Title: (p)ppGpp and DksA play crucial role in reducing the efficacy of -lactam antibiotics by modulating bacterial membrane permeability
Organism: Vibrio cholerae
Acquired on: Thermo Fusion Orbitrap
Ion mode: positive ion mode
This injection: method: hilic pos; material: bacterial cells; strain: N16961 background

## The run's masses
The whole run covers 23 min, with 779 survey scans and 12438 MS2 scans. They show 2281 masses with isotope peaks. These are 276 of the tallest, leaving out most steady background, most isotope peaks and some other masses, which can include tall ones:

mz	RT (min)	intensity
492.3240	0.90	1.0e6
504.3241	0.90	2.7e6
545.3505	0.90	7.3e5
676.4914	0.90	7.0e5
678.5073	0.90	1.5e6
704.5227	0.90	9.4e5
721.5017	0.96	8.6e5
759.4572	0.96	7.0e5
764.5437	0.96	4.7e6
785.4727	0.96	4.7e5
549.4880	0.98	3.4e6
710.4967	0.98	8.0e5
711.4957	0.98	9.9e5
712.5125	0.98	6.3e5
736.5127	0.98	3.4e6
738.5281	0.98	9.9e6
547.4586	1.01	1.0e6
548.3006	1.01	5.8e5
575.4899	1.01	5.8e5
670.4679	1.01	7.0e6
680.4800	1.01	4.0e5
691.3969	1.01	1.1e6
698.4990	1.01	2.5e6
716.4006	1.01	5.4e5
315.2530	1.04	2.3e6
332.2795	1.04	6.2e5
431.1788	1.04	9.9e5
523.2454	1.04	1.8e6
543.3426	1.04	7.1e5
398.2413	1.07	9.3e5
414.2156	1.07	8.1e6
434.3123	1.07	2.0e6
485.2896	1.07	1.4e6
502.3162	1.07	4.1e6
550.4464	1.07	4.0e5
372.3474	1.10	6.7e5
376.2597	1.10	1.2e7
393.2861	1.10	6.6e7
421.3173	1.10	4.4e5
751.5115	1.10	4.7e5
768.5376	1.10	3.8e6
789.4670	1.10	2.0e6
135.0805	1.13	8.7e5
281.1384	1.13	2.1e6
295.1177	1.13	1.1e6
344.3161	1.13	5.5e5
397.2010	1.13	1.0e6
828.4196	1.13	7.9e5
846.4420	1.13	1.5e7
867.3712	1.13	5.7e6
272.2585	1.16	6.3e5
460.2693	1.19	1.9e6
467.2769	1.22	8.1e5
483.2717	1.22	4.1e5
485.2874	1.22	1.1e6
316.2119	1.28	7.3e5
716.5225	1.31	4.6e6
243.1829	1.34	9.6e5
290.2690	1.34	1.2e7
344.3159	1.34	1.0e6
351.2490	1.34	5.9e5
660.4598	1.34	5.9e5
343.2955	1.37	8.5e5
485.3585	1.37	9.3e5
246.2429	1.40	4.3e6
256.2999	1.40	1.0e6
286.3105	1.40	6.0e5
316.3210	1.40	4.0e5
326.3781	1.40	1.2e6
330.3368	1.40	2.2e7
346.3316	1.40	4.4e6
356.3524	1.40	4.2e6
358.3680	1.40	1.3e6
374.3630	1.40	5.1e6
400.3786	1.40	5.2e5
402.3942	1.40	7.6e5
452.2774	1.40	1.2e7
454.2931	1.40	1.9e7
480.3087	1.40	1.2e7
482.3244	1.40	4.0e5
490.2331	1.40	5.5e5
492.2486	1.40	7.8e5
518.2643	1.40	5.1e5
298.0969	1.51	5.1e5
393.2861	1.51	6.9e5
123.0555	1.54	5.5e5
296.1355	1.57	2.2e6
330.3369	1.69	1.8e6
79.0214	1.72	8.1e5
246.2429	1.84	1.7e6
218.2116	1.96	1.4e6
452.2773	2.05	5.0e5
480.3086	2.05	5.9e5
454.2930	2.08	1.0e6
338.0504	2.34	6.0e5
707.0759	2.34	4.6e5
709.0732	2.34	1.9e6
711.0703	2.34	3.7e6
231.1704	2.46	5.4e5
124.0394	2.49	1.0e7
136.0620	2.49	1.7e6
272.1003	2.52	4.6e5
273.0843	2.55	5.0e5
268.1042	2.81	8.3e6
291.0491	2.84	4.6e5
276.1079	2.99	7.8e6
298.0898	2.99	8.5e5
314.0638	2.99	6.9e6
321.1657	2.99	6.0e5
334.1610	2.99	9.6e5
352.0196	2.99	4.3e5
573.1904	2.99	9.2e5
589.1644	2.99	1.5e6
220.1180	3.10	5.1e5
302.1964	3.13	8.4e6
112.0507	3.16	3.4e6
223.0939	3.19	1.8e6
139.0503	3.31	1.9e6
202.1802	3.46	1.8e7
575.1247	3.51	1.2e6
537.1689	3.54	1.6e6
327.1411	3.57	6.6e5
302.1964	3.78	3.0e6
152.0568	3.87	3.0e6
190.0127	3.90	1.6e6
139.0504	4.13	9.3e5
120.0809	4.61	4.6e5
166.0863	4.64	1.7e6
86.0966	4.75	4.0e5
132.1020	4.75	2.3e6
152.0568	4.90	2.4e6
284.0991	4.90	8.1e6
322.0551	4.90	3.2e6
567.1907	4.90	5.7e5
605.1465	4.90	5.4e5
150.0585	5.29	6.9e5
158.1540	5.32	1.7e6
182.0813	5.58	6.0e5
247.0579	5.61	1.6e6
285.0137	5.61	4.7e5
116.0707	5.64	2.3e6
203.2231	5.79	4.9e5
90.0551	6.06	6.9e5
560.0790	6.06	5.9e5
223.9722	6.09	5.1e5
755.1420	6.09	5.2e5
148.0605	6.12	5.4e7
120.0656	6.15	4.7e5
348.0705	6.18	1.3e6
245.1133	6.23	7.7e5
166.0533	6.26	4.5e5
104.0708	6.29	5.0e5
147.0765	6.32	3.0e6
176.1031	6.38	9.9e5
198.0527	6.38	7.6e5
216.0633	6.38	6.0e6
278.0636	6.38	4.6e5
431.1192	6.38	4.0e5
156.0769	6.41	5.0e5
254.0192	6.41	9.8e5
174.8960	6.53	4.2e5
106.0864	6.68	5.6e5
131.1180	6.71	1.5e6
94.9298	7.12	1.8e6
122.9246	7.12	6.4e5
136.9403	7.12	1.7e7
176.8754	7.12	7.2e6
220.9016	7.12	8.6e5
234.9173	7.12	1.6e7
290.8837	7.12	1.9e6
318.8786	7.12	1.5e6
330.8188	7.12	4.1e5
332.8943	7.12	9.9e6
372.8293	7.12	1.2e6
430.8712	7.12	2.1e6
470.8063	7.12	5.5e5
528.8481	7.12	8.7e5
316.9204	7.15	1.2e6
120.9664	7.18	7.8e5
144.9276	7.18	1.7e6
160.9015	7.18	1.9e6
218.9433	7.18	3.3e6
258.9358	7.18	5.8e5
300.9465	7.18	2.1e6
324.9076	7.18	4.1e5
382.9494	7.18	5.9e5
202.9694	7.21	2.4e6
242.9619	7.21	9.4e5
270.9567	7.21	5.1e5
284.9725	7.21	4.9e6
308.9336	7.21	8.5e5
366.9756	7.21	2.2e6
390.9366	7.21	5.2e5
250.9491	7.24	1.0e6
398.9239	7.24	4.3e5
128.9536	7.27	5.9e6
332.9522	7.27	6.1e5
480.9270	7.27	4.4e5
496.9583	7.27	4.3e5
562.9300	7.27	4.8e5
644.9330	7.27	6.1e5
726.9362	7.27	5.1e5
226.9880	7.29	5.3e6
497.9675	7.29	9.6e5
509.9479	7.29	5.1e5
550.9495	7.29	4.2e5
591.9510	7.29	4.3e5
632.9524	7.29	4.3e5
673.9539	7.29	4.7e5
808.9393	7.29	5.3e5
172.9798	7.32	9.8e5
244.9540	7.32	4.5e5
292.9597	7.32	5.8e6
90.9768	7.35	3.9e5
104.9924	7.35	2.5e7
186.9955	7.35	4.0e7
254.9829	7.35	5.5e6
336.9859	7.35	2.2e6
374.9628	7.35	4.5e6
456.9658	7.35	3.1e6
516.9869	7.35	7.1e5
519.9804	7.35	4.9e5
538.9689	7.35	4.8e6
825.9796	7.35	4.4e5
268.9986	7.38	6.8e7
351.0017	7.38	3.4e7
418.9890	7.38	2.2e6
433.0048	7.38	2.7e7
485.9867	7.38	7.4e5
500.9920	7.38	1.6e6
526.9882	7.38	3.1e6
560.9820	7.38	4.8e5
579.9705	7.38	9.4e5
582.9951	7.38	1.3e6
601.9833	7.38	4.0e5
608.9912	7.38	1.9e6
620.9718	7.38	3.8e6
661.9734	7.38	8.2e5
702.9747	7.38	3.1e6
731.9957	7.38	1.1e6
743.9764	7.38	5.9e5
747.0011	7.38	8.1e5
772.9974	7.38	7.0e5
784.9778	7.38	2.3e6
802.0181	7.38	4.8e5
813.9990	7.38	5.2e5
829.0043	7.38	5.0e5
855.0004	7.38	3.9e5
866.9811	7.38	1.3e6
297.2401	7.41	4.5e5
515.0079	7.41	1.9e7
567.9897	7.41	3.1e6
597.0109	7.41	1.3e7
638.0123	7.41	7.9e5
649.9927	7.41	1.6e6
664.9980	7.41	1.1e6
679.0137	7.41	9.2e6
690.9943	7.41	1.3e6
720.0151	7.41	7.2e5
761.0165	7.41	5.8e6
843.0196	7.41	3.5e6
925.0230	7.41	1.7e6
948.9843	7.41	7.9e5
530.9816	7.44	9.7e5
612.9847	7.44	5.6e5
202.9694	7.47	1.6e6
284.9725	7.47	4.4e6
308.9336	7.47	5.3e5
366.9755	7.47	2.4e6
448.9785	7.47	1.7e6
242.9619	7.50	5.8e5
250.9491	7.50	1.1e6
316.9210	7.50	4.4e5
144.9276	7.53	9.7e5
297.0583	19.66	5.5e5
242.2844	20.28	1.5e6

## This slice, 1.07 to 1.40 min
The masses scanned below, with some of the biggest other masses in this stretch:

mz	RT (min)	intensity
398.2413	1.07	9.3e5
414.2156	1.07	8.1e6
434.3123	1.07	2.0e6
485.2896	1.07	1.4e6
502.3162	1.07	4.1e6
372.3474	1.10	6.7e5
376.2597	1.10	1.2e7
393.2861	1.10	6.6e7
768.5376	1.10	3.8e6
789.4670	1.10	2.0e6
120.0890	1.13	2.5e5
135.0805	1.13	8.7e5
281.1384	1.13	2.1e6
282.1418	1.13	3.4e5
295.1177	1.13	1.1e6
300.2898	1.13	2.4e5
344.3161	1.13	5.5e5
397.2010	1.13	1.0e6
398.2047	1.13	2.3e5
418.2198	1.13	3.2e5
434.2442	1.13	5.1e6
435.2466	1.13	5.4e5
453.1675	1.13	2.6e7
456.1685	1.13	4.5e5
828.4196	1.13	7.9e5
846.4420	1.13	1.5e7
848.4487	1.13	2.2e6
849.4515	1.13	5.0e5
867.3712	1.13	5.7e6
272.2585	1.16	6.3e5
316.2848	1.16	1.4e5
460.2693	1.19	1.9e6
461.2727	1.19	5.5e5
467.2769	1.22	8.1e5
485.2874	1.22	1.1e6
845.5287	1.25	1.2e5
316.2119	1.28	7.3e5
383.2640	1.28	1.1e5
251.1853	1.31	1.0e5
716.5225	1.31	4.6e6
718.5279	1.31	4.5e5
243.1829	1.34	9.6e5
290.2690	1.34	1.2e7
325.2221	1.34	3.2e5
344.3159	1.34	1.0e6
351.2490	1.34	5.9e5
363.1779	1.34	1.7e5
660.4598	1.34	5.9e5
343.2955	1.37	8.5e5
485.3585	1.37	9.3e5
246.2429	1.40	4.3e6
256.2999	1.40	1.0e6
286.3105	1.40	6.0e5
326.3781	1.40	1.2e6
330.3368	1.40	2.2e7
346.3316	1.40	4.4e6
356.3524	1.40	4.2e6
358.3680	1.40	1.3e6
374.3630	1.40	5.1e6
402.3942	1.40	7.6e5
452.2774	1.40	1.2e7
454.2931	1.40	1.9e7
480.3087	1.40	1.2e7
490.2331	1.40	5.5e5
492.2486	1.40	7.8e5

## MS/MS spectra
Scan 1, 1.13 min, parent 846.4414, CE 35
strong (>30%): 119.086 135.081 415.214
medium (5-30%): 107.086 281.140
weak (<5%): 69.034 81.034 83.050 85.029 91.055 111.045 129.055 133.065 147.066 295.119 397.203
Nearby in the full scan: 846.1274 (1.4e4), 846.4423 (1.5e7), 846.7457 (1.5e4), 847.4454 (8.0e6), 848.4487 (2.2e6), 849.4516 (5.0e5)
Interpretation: Tentative composition C48H64NO12+. Another ion of the same compound would help confirm this. (p = 0.69).
Assigned peaks:
- m/z 415.214 C24H31O6+
- m/z 281.140 C15H21O5+
- m/z 135.081 C9H11O+
- m/z 119.086 C9H11+
- m/z 107.086 C8H11+
- m/z 69.034 C4H5O+

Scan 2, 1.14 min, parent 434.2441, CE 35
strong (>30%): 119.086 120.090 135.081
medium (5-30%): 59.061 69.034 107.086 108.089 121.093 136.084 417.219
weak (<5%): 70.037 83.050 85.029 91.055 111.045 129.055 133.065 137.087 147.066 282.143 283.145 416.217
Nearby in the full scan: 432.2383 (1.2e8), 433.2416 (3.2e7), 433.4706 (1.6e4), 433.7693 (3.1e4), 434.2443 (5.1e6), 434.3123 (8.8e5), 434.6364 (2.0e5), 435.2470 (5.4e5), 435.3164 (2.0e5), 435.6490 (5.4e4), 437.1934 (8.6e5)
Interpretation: Tentative formulas, best first: C26H32N3O3+, score 0.86. Top candidate: [M+H]+ of C26H31N3O3. If C26H32N3O3+: assigned product ions: 417.219 C26H29N2O3+, 135.081 C9H11O+, 119.086 C9H11+, 107.086 C8H11+, 69.034 C4H5O+, 59.061 C2H7N2+. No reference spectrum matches.

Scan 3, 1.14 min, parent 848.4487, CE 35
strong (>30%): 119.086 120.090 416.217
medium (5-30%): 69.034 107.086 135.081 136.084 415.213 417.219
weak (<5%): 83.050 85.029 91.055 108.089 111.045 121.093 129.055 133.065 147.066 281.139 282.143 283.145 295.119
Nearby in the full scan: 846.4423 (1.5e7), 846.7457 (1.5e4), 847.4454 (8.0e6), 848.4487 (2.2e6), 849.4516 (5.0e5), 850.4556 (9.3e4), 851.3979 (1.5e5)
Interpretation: No confident formula. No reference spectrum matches.

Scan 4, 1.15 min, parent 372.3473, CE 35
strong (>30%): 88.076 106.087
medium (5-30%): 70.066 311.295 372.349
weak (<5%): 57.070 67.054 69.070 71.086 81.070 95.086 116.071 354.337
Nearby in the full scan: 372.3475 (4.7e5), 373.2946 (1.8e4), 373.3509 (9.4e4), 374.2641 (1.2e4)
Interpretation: Likely formula C22H45NO3 ([M+H]+, ion C22H46NO3+). (p = 0.88). Class: Fatty Acyls.
Assigned peaks:
- m/z 372.349 C22H46NO3+ (precursor)
- m/z 311.295 C20H39O2+ loss of C2H7NO
- m/z 106.087 C4H12NO2+
- m/z 88.076 C4H10NO+
- m/z 70.066 C4H8N+

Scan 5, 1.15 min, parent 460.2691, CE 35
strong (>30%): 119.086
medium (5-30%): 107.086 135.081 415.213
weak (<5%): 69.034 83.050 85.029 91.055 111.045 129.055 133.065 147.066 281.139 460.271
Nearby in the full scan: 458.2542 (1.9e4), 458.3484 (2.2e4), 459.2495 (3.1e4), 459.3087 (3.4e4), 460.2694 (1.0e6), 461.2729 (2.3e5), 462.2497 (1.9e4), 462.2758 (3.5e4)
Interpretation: Losses from the precursor: C2H7N to 415.213. Tentative formulas, best first: C26H38NO6+, score 0.89. If C26H38NO6+: peaks explained: 415.213 C24H31O6+, 281.139 C15H21O5+, 135.081 C9H11O+, 119.086 C9H11+, 107.086 C8H11+. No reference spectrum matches.

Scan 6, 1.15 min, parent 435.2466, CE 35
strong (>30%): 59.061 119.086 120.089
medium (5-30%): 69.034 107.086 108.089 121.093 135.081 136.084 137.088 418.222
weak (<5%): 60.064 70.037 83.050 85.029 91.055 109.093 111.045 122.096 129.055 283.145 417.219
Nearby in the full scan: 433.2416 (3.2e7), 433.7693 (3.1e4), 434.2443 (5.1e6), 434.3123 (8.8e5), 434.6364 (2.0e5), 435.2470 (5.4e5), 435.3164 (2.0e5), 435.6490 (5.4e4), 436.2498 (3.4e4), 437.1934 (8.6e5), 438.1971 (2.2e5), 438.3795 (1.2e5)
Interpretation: Tentative formulas, best first: C21H36N2NaO6+, score 0.28. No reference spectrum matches.

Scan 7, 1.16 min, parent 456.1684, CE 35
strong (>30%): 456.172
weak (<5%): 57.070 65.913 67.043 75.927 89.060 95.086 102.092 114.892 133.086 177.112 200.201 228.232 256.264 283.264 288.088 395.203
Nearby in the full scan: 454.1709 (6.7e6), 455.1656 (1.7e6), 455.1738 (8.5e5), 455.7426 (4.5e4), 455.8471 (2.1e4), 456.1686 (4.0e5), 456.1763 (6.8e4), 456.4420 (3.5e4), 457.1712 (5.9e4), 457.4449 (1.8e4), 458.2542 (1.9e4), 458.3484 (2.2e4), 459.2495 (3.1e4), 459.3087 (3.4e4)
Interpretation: No confident formula. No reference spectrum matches.

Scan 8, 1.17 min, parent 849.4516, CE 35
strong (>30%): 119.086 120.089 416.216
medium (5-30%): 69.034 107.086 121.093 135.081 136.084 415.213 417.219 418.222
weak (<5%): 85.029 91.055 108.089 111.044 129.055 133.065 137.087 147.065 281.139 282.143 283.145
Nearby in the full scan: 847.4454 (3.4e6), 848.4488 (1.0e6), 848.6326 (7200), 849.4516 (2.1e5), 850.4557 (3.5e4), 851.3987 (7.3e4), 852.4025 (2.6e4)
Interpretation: No confident formula. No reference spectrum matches.

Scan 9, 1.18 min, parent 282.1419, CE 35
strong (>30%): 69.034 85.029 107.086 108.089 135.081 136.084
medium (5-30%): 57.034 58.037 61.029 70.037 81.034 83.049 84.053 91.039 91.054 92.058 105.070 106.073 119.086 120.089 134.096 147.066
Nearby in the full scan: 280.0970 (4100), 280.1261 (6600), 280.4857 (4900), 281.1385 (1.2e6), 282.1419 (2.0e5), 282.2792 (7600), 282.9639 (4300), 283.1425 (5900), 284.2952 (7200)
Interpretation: Tentative composition C15H21O5+. The selected precursor is its M+1 isotope peak. (p = 0.83)

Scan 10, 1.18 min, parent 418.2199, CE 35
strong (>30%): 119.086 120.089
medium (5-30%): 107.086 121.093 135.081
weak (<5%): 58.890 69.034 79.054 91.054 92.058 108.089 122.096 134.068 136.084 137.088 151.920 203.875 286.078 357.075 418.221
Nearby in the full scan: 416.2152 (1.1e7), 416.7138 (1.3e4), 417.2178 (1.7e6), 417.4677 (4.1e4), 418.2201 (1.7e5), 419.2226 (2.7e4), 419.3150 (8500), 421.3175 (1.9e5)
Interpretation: No confident formula. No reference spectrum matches.

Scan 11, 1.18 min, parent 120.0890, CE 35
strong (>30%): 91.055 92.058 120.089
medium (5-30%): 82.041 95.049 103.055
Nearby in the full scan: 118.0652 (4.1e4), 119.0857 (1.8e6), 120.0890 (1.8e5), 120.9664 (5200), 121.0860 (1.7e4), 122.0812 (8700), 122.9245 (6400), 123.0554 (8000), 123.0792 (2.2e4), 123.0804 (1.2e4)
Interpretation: Ion formula C9H11+; adduct and structure open. The selected precursor is its M+1 isotope peak.

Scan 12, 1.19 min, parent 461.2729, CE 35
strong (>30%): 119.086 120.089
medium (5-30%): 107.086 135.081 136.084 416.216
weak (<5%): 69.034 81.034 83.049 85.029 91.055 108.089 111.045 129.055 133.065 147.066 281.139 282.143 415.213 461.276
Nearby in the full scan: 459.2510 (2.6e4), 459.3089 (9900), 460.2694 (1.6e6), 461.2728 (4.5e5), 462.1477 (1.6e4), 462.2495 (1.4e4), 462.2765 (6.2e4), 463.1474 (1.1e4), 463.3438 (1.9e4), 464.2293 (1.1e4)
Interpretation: Losses from the precursor: C2H7N to 416.216. No confident formula. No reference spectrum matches.

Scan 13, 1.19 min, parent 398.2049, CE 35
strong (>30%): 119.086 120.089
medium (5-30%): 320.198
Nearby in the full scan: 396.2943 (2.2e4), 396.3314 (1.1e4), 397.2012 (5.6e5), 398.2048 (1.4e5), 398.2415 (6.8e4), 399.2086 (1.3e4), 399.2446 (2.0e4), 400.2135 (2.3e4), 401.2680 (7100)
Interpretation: Ion formula C24H29O5+; adduct and structure open. The selected precursor is its M+1 isotope peak. (p = 0.94)

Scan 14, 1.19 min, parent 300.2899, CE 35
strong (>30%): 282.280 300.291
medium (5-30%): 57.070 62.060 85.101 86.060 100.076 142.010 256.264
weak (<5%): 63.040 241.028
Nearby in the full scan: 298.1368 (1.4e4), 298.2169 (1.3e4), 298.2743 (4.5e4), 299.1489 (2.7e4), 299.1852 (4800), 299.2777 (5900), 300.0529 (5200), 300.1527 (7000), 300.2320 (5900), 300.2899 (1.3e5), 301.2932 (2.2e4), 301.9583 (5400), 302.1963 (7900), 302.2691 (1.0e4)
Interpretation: A weak lead: SPB 18:1;O2, C18H37NO2, [M+H]+. (p = 0.56).
Assigned peaks:
- m/z 300.291 C18H38NO2+ (precursor)
- m/z 282.280 C18H36NO+ loss of H2O
- m/z 256.264 C16H34NO+ loss of C2H4O
- m/z 100.076 C5H10NO+
- m/z 86.060 C4H8NO+
- m/z 85.101 C6H13+
- m/z 62.060 C2H8NO+
- m/z 57.070 C4H9+

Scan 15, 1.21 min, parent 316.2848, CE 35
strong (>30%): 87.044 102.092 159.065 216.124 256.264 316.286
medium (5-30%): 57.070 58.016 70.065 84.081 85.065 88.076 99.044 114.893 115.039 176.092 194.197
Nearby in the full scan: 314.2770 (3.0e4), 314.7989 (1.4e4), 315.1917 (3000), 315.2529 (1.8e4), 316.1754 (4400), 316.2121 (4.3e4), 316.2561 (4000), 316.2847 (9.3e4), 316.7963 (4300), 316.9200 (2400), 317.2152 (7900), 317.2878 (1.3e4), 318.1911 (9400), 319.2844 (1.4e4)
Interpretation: Tentative composition C18H38NO3+. (p = 0.51).
Assigned peaks:
- m/z 316.286 C18H38NO3+ (precursor)
- m/z 256.264 C16H34NO+ loss of C2H4O2
- m/z 115.039 C5H7O3+
- m/z 102.092 C5H12NO+
- m/z 99.044 C5H7O2+
- m/z 88.076 C4H10NO+
- m/z 87.044 C4H7O2+
- m/z 85.065 C5H9O+
- m/z 84.081 C5H10N+
- m/z 70.065 C4H8N+
- m/z 57.070 C4H9+

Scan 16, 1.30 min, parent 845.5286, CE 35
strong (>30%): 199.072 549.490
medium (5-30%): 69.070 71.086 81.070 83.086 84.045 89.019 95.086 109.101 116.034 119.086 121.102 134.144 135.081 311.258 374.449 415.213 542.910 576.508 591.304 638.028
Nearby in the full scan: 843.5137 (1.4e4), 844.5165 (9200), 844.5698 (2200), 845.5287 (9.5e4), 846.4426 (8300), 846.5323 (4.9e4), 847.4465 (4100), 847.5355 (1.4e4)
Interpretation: No confident formula. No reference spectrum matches.

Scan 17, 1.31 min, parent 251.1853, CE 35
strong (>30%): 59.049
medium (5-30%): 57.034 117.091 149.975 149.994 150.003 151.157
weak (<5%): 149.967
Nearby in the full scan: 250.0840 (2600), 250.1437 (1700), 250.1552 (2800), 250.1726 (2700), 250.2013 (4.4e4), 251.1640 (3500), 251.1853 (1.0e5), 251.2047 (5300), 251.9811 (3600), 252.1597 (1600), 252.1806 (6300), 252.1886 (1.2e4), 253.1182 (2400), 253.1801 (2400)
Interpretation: [M+H]+ of C12H26O5; best candidate, uncertain: Tetrapropylene glycol, CC(O)COC(C)COC(C)COC(C)CO. (p = 0.51). Class: Organooxygen compounds.
Assigned peaks:
- m/z 117.091 C6H13O2+
- m/z 59.049 C3H7O+
- m/z 57.034 C3H5O+
Ranked candidates for C12H26O5 [M+H]+:
- Tetrapropylene glycol, CC(O)COC(C)COC(C)COC(C)CO, p=0.51
- CC(O)COC(C)COCC(C)OCC(C)O, p=0.06
- 1-[2-[2-(2-hydroxypropoxy)propoxy]propoxy]propan-2-ol, CC(O)COCC(C)OCC(C)OCC(C)O, p=0.05
- CC(O)COCC(C)OC(C)COCC(C)O, p=0.05
- 3-[3-[3-(3-hydroxypropoxy)propoxy]propoxy]propan-1-ol, OCCCOCCCOCCCOCCCO, p=0.05
- none of these, p=0.28

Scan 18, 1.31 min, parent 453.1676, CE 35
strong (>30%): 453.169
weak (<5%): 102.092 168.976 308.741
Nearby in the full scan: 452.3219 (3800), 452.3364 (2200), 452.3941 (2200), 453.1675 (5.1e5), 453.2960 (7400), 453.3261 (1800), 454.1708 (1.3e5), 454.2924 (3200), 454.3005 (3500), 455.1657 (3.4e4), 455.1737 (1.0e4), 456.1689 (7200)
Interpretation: Tentative composition C24H30KO6+. A better scan would help confirm this.

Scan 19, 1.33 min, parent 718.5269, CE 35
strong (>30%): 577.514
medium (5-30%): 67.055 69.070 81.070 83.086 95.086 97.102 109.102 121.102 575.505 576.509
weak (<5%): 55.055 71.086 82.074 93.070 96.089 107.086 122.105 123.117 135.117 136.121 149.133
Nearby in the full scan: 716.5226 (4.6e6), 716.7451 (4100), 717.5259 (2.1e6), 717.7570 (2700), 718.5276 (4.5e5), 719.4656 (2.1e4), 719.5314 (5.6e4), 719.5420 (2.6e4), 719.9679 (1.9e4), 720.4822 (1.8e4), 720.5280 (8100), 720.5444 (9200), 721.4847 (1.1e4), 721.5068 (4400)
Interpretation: Tentative formulas, best first: C34H78N3O8P2+, score 0.73. If C34H78N3O8P2+: fragment formulas: 135.117 C10H15+, 121.102 C9H13+, 109.102 C8H13+, 97.102 C7H13+, 95.086 C7H11+, 83.086 C6H11+, 81.070 C6H9+, 69.070 C5H9+, 67.055 C5H7+. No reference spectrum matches.

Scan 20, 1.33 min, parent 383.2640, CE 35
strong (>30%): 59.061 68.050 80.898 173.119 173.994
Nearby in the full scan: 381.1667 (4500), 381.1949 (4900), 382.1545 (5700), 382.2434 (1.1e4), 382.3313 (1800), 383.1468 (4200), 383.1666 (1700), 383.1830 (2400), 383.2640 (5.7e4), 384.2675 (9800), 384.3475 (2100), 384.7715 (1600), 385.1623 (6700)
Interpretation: Ion formula C18H39O8+; adduct and structure open. A better scan would help confirm this. Much of the strong signal is not assigned to this ion.

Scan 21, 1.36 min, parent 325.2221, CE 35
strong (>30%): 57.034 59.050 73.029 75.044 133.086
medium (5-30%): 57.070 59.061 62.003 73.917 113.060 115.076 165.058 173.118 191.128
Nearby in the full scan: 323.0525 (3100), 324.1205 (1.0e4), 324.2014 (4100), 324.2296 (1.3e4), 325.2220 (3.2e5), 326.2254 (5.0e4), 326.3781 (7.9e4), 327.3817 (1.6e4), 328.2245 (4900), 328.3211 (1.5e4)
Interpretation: Tentative composition C15H33O7+. A better scan would help confirm this. (p = 0.69).
Assigned peaks:
- m/z 191.128 C9H19O4+
- m/z 173.118 C9H17O3+
- m/z 133.086 C6H13O3+
- m/z 115.076 C6H11O2+
- m/z 113.060 C6H9O2+
- m/z 75.044 C3H7O2+
- m/z 73.029 C3H5O2+
- m/z 59.050 C3H7O+
- m/z 57.070 C4H9+
- m/z 57.034 C3H5O+

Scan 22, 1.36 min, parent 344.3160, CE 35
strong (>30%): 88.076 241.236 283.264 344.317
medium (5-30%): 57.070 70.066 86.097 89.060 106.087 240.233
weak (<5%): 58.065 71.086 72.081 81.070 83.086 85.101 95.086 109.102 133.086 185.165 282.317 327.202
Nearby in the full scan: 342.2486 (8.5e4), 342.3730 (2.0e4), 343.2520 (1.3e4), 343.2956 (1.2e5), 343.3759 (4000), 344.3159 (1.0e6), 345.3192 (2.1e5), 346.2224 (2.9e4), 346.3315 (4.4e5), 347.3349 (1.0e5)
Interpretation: [M+H]+ of C20H41NO3; a weak lead is N,N-bis(2-hydroxyethyl)hexadecanamide, CCCCCCCCCCCCCCCC(=O)N(CCO)CCO or something close to it. (p = 0.52). Class: Fatty Acyls.
Assigned peaks:
- m/z 344.317 C20H42NO3+ (precursor)
- m/z 283.264 C18H35O2+ loss of C2H7NO
- m/z 282.317 C19H40N+ loss of CH2O3
- m/z 240.233 C15H30NO+
- m/z 106.087 C4H12NO2+
- m/z 88.076 C4H10NO+
- m/z 86.097 C5H12N+
- m/z 71.086 C5H11+
- m/z 70.066 C4H8N+
- m/z 57.070 C4H9+

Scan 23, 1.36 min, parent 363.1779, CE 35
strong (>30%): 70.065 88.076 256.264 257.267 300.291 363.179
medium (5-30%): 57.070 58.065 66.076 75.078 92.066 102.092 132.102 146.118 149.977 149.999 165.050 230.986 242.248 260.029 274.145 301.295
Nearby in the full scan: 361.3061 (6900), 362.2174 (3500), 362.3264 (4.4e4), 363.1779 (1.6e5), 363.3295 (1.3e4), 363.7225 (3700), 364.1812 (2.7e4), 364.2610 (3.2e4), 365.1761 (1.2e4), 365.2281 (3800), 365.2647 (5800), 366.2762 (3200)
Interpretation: No confident formula. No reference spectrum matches.

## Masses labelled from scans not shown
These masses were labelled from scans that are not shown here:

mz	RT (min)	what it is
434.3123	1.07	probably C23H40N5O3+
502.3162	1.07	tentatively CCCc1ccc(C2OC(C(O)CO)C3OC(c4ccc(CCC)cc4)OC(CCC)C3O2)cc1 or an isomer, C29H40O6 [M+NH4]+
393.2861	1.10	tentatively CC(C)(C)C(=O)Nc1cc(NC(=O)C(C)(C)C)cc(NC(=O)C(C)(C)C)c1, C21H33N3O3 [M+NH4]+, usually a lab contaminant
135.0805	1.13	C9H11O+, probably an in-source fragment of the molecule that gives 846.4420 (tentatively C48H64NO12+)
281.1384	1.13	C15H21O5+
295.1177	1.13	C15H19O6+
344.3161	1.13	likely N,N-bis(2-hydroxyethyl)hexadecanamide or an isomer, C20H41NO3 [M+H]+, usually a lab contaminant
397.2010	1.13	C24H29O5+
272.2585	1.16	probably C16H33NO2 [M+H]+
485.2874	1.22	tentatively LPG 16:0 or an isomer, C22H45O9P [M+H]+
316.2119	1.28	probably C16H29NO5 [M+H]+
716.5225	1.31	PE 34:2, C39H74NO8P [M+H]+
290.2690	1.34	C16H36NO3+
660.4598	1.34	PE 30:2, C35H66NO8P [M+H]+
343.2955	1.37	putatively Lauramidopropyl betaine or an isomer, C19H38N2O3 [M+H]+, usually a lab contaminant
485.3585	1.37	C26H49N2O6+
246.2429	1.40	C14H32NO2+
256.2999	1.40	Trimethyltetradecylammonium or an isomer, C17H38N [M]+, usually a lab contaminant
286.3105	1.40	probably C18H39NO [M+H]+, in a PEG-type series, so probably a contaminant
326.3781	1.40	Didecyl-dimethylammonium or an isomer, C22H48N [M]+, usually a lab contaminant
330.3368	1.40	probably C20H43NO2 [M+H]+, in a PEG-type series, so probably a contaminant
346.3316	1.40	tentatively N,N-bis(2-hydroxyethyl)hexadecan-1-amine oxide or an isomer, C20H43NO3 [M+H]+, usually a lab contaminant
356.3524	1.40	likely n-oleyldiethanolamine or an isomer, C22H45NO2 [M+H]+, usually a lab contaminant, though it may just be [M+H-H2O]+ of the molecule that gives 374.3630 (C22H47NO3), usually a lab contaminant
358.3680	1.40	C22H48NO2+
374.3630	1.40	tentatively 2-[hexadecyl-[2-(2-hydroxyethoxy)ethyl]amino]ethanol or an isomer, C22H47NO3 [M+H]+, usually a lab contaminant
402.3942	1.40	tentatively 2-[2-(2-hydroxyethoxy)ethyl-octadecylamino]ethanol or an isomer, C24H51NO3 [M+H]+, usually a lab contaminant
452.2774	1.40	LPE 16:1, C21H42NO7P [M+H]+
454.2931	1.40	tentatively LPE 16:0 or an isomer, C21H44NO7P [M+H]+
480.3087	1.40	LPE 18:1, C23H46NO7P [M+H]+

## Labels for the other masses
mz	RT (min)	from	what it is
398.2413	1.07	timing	probably [M+Na]+ of the molecule that gives 393.2861 (C21H33N3O3), usually a lab contaminant
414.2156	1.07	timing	probably [M+K]+ of the molecule that gives 393.2861 (C21H33N3O3), usually a lab contaminant
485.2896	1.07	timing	probably [M+H]+ of the molecule that gives 502.3162 (C29H40O6)
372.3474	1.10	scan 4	probably C22H45NO3 [M+H]+
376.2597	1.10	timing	probably [M+H]+ of the molecule that gives 393.2861 (C21H33N3O3), usually a lab contaminant
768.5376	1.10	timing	probably [2M+NH4]+ of the molecule that gives 393.2861 (C21H33N3O3), usually a lab contaminant
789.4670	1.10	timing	probably [2M+K]+ of the molecule that gives 393.2861 (C21H33N3O3), usually a lab contaminant
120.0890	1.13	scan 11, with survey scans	probably an isotope peak of 119.0856
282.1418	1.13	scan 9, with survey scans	probably an isotope peak of 281.1384
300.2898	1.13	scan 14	tentatively SPB 18:1;O2, C18H37NO2 [M+H]+
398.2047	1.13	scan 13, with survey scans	probably an isotope peak of 397.2010
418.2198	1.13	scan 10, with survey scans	probably an isotope peak of 415.2119
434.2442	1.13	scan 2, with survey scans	probably an isotope peak of 432.2383
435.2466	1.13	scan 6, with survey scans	probably an isotope peak of 432.2383
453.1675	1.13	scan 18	tentatively C24H30KO6+
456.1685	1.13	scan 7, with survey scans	probably an isotope peak of 453.1675
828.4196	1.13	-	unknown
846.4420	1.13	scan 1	tentatively C48H64NO12+
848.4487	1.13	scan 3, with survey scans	probably an isotope peak of 846.4420
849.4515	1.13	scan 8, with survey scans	probably an isotope peak of 846.4420
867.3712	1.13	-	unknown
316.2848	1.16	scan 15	tentatively C18H38NO3+
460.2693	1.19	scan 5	unknown
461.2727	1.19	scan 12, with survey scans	probably an isotope peak of 460.2693
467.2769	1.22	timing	probably [M+H-H2O]+ of the molecule that gives 485.2874 (tentatively LPG 16:0 or an isomer)
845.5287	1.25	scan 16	unknown
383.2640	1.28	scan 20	probably C18H39O8+ (the spectrum may be mixed)
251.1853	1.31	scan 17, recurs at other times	tentatively Tetrapropylene glycol, C12H26O5 [M+H]+, usually a lab contaminant (perhaps background, or a peak's tail)
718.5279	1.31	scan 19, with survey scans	probably an isotope peak of 716.5225
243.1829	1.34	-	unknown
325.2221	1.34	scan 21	tentatively C15H33O7+
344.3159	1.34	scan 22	tentatively N,N-bis(2-hydroxyethyl)hexadecanamide or an isomer, C20H41NO3 [M+H]+, usually a lab contaminant
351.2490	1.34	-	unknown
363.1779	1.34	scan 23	unknown
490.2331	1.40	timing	probably [M+K]+ of the molecule that gives 452.2774 (LPE 16:1)
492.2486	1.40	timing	probably [M+K]+ of the molecule that gives 454.2931 (tentatively LPE 16:0 or an isomer)

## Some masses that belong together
- At 1.07 min, 2 masses probably come from one molecule, tentatively CCCc1ccc(C2OC(C(O)CO)C3OC(c4ccc(CCC)cc4)OC(CCC)C3O2)cc1 or an isomer (C29H40O6): 502.3162 [M+NH4]+ and 485.2896 [M+H]+.
- At 1.10 min, 6 masses probably come from one molecule, tentatively CC(C)(C)C(=O)Nc1cc(NC(=O)C(C)(C)C)cc(NC(=O)C(C)(C)C)c1 (C21H33N3O3), usually a lab contaminant: 393.2861 [M+NH4]+, 376.2597 [M+H]+, 398.2413 [M+Na]+, 414.2156 [M+K]+, 768.5376 [2M+NH4]+ and 789.4670 [2M+K]+.
- At 1.22 min, 2 masses probably come from one molecule, tentatively LPG 16:0 or an isomer (C22H45O9P): 485.2874 [M+H]+ and 467.2769 [M+H-H2O]+.
- At 1.40 min, 2 masses probably come from one molecule, LPE 16:1 (C21H42NO7P): 452.2774 [M+H]+ and 490.2331 [M+K]+.
- At 1.40 min, 2 masses probably come from one molecule, tentatively LPE 16:0 or an isomer (C21H44NO7P): 454.2931 [M+H]+ and 492.2486 [M+K]+.